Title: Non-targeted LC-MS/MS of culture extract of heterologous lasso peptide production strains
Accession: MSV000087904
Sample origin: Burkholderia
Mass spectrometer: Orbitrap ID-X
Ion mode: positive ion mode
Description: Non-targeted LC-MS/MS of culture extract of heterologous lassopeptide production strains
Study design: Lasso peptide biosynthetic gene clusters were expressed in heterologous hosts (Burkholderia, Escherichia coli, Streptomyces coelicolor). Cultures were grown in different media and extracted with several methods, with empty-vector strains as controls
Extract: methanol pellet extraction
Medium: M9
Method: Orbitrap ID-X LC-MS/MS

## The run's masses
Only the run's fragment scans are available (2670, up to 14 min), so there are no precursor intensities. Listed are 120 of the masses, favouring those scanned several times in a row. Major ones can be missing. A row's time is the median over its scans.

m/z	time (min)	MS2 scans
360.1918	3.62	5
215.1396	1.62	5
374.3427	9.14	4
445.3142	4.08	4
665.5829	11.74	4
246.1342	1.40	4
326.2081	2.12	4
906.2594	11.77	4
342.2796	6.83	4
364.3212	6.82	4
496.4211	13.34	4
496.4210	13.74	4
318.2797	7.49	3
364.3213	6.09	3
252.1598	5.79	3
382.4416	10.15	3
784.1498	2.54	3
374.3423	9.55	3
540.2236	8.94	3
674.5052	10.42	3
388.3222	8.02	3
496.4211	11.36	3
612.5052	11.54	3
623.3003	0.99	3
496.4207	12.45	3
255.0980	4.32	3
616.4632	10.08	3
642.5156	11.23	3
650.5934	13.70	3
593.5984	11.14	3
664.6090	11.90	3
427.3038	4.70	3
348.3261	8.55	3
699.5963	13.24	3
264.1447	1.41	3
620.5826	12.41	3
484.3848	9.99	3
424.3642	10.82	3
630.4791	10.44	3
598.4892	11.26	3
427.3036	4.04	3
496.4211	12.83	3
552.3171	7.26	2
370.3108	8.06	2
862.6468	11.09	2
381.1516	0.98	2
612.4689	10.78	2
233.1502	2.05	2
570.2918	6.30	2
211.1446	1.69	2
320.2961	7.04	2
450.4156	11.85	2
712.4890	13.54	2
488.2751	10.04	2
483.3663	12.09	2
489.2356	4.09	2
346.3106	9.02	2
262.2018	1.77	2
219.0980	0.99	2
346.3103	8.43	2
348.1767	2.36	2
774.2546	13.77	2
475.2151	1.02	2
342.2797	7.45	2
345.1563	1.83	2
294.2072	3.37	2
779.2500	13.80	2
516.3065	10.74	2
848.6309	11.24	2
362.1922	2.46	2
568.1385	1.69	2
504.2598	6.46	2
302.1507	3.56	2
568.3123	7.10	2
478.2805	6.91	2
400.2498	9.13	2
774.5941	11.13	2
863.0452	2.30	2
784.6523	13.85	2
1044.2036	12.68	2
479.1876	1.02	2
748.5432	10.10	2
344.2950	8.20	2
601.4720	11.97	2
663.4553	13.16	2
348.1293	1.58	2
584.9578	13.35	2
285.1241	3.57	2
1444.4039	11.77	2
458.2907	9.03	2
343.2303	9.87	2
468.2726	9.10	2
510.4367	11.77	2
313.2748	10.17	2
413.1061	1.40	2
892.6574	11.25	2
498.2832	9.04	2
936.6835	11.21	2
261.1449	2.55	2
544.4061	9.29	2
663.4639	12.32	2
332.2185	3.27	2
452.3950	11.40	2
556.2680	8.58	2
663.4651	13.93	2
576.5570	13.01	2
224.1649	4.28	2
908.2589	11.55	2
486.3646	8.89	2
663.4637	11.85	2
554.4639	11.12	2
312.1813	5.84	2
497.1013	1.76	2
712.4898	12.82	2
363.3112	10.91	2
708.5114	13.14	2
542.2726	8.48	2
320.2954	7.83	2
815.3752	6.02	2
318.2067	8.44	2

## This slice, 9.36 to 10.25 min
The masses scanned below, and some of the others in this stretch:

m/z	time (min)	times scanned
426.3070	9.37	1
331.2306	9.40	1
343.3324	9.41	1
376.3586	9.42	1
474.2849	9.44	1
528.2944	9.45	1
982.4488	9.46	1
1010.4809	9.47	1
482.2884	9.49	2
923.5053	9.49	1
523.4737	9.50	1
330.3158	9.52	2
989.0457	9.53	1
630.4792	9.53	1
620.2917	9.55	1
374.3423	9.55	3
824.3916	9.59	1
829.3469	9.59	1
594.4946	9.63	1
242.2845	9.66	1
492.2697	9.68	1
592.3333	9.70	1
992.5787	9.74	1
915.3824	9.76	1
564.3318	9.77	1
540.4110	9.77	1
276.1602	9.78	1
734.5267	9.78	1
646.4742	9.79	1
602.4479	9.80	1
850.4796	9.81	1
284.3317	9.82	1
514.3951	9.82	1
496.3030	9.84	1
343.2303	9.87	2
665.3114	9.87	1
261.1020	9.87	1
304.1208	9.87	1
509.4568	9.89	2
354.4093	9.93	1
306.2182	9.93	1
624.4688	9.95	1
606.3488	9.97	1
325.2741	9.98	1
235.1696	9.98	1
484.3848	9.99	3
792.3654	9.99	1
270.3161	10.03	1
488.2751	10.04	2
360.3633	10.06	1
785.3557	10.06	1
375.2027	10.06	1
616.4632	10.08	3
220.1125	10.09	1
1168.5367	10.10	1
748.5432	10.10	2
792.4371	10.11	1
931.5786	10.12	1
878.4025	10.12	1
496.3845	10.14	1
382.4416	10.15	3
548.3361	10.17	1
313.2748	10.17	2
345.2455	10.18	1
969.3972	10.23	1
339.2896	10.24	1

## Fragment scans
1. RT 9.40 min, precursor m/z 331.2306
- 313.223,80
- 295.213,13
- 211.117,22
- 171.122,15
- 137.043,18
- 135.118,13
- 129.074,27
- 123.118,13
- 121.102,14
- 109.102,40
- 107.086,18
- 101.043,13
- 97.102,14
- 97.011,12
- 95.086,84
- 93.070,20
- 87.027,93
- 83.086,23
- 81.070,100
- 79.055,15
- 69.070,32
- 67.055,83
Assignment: Likely formula C18H34O3S ([M+H]+, ion C18H35O3S+). This scan alone may not settle the call. (p = 0.76).
Peak formulas, by exact mass: m/z 137.043 C8H9S+; m/z 129.074 C7H13S+; m/z 121.102 C9H13+; m/z 109.102 C8H13+; m/z 107.086 C8H11+; m/z 101.043 C5H9S+; m/z 97.102 C7H13+; m/z 97.011 C5H5S+; m/z 95.086 C7H11+; m/z 93.070 C7H9+; m/z 87.027 C4H7S+; m/z 83.086 C6H11+; m/z 81.070 C6H9+; m/z 79.055 C6H7+; m/z 69.070 C5H9+; m/z 67.055 C5H7+

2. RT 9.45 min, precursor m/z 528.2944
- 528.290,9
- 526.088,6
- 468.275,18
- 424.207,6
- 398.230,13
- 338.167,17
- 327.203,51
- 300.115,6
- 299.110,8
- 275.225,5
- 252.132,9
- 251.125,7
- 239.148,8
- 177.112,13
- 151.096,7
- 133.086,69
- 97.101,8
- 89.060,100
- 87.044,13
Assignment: Likely formula C28H43NO7 ([M+Na]+, ion C28H43NNaO7+). This scan alone may not settle the call. (p = 0.89).
Peak formulas, by exact mass: m/z 528.290 precursor; m/z 468.275 C28H38NO5+; m/z 398.230 C22H33NNaO4+ (loss of C6H10O3); m/z 299.110 C12H20NaO7+; m/z 251.125 C12H20NaO4+; m/z 151.096 C6H15O4+; m/z 97.101 C7H13+; m/z 87.044 C4H7O2+

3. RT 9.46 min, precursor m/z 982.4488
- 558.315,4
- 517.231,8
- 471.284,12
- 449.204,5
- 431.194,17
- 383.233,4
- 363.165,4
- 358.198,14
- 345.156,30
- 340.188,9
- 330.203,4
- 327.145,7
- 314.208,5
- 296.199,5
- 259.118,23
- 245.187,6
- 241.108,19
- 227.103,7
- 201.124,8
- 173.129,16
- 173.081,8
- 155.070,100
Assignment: Best ion formula, uncertain: C44H72NO23+. (p = 0.87).
Peak formulas, by exact mass: m/z 471.284 C24H41NO8+•; m/z 431.194 C23H29NO7+•; m/z 358.198 C18H30O7+•; m/z 345.156 C19H23NO5+•; m/z 259.118 C12H19O6+; m/z 241.108 C12H17O5+; m/z 173.081 C8H13O4+; m/z 155.070 C8H11O3+

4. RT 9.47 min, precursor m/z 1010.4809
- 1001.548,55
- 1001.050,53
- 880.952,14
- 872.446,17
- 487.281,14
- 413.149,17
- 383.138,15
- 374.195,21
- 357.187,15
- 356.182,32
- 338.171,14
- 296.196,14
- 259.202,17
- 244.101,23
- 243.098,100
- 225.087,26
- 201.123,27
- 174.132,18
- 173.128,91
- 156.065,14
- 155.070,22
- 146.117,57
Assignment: Fragments with one fitting formula: 173.128 C8H17N2O2+, 146.117 C7H16NO2+. No confident formula. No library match.

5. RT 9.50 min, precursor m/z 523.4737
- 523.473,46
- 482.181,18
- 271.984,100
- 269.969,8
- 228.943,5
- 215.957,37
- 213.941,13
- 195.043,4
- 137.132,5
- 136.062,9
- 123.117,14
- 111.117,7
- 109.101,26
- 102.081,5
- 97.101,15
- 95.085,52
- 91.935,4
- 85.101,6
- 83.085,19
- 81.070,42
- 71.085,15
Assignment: Fragments with one fitting formula: 123.117 C9H15+, 111.117 C8H15+, 109.101 C8H13+, 97.101 C7H13+, 95.085 C7H11+, 85.101 C6H13+, 83.085 C6H11+, 81.070 C6H9+, 71.085 C5H11+. No confident formula. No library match.

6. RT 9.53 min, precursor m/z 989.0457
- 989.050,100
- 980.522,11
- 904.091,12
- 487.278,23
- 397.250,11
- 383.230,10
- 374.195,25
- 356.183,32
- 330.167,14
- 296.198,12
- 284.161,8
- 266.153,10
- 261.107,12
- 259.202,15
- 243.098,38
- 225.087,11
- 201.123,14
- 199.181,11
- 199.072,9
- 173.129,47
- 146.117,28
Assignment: Fragments with one fitting formula: 173.129 C8H17N2O2+, 146.117 C7H16NO2+. No confident formula. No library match.

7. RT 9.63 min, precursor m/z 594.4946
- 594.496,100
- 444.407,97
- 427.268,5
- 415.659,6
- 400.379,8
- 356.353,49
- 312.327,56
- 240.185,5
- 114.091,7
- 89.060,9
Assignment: Fragments with one fitting formula: 114.091 C6H12NO+, 89.060 C4H9O2+. No confident formula. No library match.

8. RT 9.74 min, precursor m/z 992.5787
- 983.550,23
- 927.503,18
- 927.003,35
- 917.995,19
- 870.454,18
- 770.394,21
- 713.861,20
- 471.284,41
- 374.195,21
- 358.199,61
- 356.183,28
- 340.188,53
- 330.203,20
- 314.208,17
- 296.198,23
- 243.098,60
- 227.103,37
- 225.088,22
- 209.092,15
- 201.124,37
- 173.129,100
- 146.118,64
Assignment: Fragments with one fitting formula: 173.129 C8H17N2O2+, 146.118 C7H16NO2+. No confident formula. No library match.

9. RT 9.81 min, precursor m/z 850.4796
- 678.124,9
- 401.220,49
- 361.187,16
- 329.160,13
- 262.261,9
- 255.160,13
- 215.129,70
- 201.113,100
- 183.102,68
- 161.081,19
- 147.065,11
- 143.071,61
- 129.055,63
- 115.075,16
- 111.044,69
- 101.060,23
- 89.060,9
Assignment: Best ion formula, uncertain: C41H72NO17+. (p = 0.75).
Peak formulas, by exact mass: m/z 401.220 C23H31NO5+•; m/z 361.187 C17H29O8+; m/z 329.160 C16H25O7+; m/z 255.160 C14H23O4+; m/z 215.129 C11H19O4+; m/z 201.113 C10H17O4+; m/z 183.102 C10H15O3+; m/z 161.081 C7H13O4+; m/z 147.065 C6H11O4+; m/z 143.071 C7H11O3+; m/z 129.055 C6H9O3+; m/z 115.075 C6H11O2+; m/z 111.044 C6H7O2+; m/z 101.060 C5H9O2+; m/z 89.060 C4H9O2+

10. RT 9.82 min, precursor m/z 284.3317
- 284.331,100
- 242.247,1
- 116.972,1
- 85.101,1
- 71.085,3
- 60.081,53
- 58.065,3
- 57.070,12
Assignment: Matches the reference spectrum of cetrimonium. Formula C19H42N, ion [M]+, structure CCCCCCCCCCCCCCCC[N+](C)(C)C. Chain isomers are possible.
Peak formulas, by exact mass: m/z 284.331 precursor; m/z 85.101 C6H13+ (loss of C13H29N); m/z 71.085 C5H11+; m/z 60.081 C3H10N+; m/z 58.065 C3H8N+; m/z 57.070 C4H9+

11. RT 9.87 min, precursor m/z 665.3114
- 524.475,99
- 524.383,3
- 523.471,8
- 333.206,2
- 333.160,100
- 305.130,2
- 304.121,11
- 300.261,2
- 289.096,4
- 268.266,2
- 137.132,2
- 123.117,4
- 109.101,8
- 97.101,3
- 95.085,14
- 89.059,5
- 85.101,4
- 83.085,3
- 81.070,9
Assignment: Possibly a dimer of the ion at 333.160. Fragments with one fitting formula: 109.101 C8H13+, 95.085 C7H11+, 81.070 C6H9+. No confident formula. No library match.

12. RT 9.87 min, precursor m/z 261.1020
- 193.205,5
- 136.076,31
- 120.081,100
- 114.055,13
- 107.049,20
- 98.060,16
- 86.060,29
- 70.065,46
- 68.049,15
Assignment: Best ion formula, uncertain: C17H13N2O+.

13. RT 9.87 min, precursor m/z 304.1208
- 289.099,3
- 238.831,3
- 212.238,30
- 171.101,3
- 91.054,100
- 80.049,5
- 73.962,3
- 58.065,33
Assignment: Fragments with one fitting formula: 91.054 C7H7+, 80.049 C5H6N+, 58.065 C3H8N+. Ranked ion formulas (unconfirmed): C13H22NO5S+, score 0.22. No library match.

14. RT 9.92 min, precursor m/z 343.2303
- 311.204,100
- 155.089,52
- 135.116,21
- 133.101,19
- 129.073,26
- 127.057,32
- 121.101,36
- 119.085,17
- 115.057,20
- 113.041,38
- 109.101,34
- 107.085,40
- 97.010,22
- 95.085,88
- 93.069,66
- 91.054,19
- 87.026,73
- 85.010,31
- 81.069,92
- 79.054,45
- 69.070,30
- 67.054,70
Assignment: C19H35O3S+ fits the precursor's mass; [M+H]+ of C19H34O3S. Structure not assigned.
Peak formulas, by exact mass: m/z 311.204 C18H31O2S+ (loss of CH4O); m/z 155.089 C9H15S+ (loss of C10H20O3); m/z 135.116 C10H15+; m/z 133.101 C10H13+; m/z 129.073 C7H13S+; m/z 127.057 C7H11S+; m/z 121.101 C9H13+; m/z 119.085 C9H11+; m/z 115.057 C6H11S+; m/z 113.041 C6H9S+; m/z 109.101 C8H13+; m/z 107.085 C8H11+; m/z 97.010 C5H5S+; m/z 95.085 C7H11+; m/z 93.069 C7H9+; m/z 91.054 C7H7+; m/z 87.026 C4H7S+; m/z 85.010 C4H5S+; m/z 81.069 C6H9+; m/z 79.054 C6H7+; m/z 69.070 C5H9+; m/z 67.054 C5H7+

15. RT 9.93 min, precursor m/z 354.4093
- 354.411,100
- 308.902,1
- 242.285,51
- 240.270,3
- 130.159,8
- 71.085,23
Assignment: The ion is C24H52N+. (p = 1.00). Likely class: Organonitrogen compounds.
Peak formulas, by exact mass: m/z 354.411 precursor; m/z 242.285 C16H36N+ (loss of C8H16); m/z 130.159 C8H20N+; m/z 71.085 C5H11+

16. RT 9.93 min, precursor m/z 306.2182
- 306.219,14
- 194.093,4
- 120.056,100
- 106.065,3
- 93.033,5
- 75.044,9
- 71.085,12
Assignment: Likely formula C17H27N3O2 ([M+H]+, ion C17H28N3O2+). (p = 0.97). Likely class: Benzotriazoles.
Peak formulas, by exact mass: m/z 306.219 precursor; m/z 120.056 C6H6N3+ (loss of C11H22O2); m/z 93.033 C6H5O+; m/z 75.044 C3H7O2+; m/z 71.085 C5H11+
Structure candidates for C17H27N3O2 [M+H]+, most likely first: CCCCC(CC)COCC(O)Cn1nnc2ccccc21 (in silico) (15%); other (85%)

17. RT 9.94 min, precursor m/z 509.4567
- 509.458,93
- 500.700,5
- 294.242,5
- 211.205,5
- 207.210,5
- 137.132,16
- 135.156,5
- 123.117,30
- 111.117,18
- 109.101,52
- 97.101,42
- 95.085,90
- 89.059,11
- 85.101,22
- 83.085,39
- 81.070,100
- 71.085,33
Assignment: Best ion formula, uncertain: C32H61O4+. (p = 0.81).
Peak formulas, by exact mass: m/z 509.458 precursor; m/z 211.205 C14H27O+; m/z 207.210 C15H27+; m/z 137.132 C10H17+; m/z 123.117 C9H15+; m/z 111.117 C8H15+; m/z 109.101 C8H13+; m/z 97.101 C7H13+; m/z 95.085 C7H11+; m/z 85.101 C6H13+; m/z 83.085 C6H11+; m/z 81.070 C6H9+; m/z 71.085 C5H11+

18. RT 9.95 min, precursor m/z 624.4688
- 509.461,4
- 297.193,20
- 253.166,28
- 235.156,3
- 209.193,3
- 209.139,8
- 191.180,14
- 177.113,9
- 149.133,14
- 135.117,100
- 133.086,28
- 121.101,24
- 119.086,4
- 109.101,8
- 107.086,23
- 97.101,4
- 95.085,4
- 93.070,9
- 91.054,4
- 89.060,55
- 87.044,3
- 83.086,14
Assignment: Best ion formula, uncertain: C32H66NO10+. (p = 0.63).
Peak formulas, by exact mass: m/z 297.193 C16H27NO4+•; m/z 209.139 C9H21O5+; m/z 191.180 C14H23+; m/z 177.113 C8H17O4+; m/z 149.133 C11H17+; m/z 135.117 C10H15+; m/z 133.086 C6H13O3+; m/z 121.101 C9H13+; m/z 109.101 C8H13+; m/z 107.086 C8H11+; m/z 95.085 C7H11+; m/z 93.070 C7H9+; m/z 89.060 C4H9O2+; m/z 83.086 C6H11+

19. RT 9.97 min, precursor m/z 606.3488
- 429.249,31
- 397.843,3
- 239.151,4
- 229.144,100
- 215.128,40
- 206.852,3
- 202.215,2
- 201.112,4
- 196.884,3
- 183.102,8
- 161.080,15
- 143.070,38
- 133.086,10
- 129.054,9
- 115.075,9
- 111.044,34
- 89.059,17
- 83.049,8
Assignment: Likely formula C29H48O12 ([M+NH4]+, ion C29H52NO12+). (p = 0.96). Likely class: Carboxylic acids and derivatives.
Peak formulas, by exact mass: m/z 429.249 C22H37O8+ (loss of C7H15NO4); m/z 229.144 C12H21O4+; m/z 215.128 C11H19O4+; m/z 201.112 C10H17O4+; m/z 183.102 C10H15O3+; m/z 161.080 C7H13O4+; m/z 143.070 C7H11O3+; m/z 133.086 C6H13O3+; m/z 129.054 C6H9O3+; m/z 115.075 C6H11O2+; m/z 111.044 C6H7O2+; m/z 89.059 C4H9O2+; m/z 83.049 C5H7O+

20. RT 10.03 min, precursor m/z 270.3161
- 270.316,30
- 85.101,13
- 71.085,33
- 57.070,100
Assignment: The ion is C18H40N+. (p = 1.00).
Peak formulas, by exact mass: m/z 270.316 precursor; m/z 85.101 C6H13+ (loss of C12H27N); m/z 71.085 C5H11+ (loss of C13H29N); m/z 57.070 C4H9+

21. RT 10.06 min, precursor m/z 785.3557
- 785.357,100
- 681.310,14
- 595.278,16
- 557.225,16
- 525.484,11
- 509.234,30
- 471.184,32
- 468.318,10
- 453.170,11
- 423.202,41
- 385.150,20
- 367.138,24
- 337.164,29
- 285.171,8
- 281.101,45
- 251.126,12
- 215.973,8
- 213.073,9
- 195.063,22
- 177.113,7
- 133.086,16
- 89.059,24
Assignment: Fragments with one fitting formula: 133.086 C6H13O3+, 89.059 C4H9O2+. No confident formula. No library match.

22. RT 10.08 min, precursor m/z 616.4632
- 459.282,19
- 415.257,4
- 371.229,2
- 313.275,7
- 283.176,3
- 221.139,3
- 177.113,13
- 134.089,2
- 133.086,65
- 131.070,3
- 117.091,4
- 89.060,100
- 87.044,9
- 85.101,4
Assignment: Likely formula C30H62O11 ([M+NH4]+, ion C30H66NO11+). (p = 0.95).
Peak formulas, by exact mass: m/z 177.113 C8H17O4+; m/z 133.086 C6H13O3+; m/z 89.060 C4H9O2+; m/z 87.044 C4H7O2+; m/z 85.101 C6H13+
Structure candidates for C30H62O11 [M+NH4]+, most likely first: CCCCCCCCCCOCCOCCOCCOCCOCCOCCOCCOCCOCCOCCO (60%); other (40%)

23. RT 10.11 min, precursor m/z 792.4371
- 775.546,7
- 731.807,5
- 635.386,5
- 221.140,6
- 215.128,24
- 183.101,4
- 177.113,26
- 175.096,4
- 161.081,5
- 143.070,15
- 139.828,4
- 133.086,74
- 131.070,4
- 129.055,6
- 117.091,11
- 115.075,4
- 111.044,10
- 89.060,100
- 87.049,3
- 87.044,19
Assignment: Fragments with one fitting formula: 161.081 C7H13O4+, 143.070 C7H11O3+, 133.086 C6H13O3+, 129.055 C6H9O3+, 117.091 C6H13O2+, 111.044 C6H7O2+, 89.060 C4H9O2+, 87.044 C4H7O2+. No confident formula. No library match.

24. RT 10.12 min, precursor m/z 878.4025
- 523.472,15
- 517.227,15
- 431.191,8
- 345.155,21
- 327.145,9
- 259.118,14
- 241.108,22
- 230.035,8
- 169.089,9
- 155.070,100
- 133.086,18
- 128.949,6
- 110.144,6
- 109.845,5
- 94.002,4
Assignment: Fragments with one fitting formula: 155.070 C8H11O3+, 133.086 C6H13O3+. No confident formula. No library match.

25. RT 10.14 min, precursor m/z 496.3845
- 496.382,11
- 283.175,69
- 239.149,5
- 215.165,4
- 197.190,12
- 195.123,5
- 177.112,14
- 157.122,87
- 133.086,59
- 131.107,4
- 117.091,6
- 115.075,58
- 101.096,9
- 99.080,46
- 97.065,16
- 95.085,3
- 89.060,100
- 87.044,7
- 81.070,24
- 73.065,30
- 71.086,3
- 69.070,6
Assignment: Likely formula C25H50O8 ([M+NH4]+, ion C25H54NO8+). This scan alone may not settle the call. (p = 0.84).
Peak formulas, by exact mass: m/z 496.382 precursor; m/z 283.175 C12H27O7+; m/z 239.149 C10H23O6+; m/z 215.165 C12H23O3+; m/z 197.190 C13H25O+; m/z 195.123 C8H19O5+; m/z 177.112 C8H17O4+; m/z 157.122 C9H17O2+; m/z 133.086 C6H13O3+; m/z 131.107 C7H15O2+; m/z 117.091 C6H13O2+; m/z 115.075 C6H11O2+; m/z 101.096 C6H13O+; m/z 99.080 C6H11O+; m/z 97.065 C6H9O+; m/z 89.060 C4H9O2+; m/z 87.044 C4H7O2+; m/z 81.070 C6H9+; m/z 73.065 C4H9O+; m/z 69.070 C5H9+

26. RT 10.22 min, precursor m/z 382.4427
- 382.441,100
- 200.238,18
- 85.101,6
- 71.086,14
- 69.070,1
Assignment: The ion is C26H56N+. (p = 1.00).
Peak formulas, by exact mass: m/z 382.441 precursor; m/z 200.238 C13H30N+ (loss of C13H26); m/z 85.101 C6H13+; m/z 71.086 C5H11+

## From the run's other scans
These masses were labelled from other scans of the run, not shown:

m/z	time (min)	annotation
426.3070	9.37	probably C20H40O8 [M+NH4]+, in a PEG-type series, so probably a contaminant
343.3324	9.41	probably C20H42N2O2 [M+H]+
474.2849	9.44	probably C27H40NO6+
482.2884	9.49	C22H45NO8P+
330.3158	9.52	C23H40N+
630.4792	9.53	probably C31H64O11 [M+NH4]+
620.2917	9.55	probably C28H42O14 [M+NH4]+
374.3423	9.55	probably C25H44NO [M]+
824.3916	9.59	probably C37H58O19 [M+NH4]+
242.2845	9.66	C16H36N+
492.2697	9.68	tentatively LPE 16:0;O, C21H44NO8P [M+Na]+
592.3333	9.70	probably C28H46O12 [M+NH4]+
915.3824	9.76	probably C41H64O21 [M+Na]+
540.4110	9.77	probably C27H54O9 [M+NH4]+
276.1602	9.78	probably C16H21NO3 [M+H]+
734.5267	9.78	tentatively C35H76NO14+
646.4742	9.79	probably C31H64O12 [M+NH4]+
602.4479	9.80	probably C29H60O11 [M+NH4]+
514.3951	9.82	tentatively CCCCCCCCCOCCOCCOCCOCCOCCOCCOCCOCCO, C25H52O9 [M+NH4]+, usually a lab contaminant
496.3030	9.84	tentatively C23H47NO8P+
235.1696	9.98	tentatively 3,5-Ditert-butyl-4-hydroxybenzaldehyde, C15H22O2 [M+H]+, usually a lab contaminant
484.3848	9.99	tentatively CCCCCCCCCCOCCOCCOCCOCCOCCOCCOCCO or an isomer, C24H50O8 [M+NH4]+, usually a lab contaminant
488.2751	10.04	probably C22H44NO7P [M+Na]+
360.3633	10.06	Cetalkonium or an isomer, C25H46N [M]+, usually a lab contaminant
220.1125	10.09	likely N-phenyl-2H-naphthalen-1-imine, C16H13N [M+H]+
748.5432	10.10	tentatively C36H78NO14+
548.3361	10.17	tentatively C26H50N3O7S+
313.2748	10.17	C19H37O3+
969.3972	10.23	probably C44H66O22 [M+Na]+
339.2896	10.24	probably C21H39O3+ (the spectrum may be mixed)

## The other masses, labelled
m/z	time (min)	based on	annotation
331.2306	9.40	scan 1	probably C18H34O3S [M+H]+
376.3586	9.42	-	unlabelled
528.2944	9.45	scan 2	probably C28H43NO7 [M+Na]+
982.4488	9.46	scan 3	tentatively C44H72NO23+
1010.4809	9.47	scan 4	unlabelled
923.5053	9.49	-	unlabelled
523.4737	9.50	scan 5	unlabelled
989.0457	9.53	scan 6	unlabelled
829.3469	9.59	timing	probably [M+Na]+ of the molecule that gives 824.3916 (C37H58O19)
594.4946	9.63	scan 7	unlabelled
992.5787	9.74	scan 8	unlabelled
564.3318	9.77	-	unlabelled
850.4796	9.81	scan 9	tentatively C41H72NO17+
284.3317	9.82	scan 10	putatively cetrimonium or an isomer, C19H42N [M]+, usually a lab contaminant
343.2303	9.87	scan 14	probably C19H34O3S [M+H]+
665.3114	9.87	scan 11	unlabelled
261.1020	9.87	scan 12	tentatively C17H13N2O+
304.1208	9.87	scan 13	unlabelled
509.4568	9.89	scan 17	tentatively C32H61O4+
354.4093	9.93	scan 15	C24H52N+
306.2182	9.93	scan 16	probably C17H27N3O2 [M+H]+
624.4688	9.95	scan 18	tentatively C32H66NO10+
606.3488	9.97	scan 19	probably C29H48O12 [M+NH4]+
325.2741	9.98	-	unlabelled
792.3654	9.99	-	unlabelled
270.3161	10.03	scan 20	C18H40N+
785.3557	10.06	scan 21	unlabelled
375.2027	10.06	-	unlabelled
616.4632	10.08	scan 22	probably C30H62O11 [M+NH4]+
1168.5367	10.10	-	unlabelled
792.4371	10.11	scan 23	unlabelled
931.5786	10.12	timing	probably [2M+H]+ of the molecule that gives 488.2751 (C22H44NO7P)
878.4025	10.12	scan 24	unlabelled
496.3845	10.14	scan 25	probably C25H50O8 [M+NH4]+
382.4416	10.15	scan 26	C26H56N+
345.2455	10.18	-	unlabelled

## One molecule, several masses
- At 9.59 min, 2 masses probably come from one molecule, C37H58O19: 824.3916 [M+NH4]+ and 829.3469 [M+Na]+.
- At 10.04 min, 2 masses probably come from one molecule, C22H44NO7P: 488.2751 [M+Na]+ and 931.5786 [2M+H]+.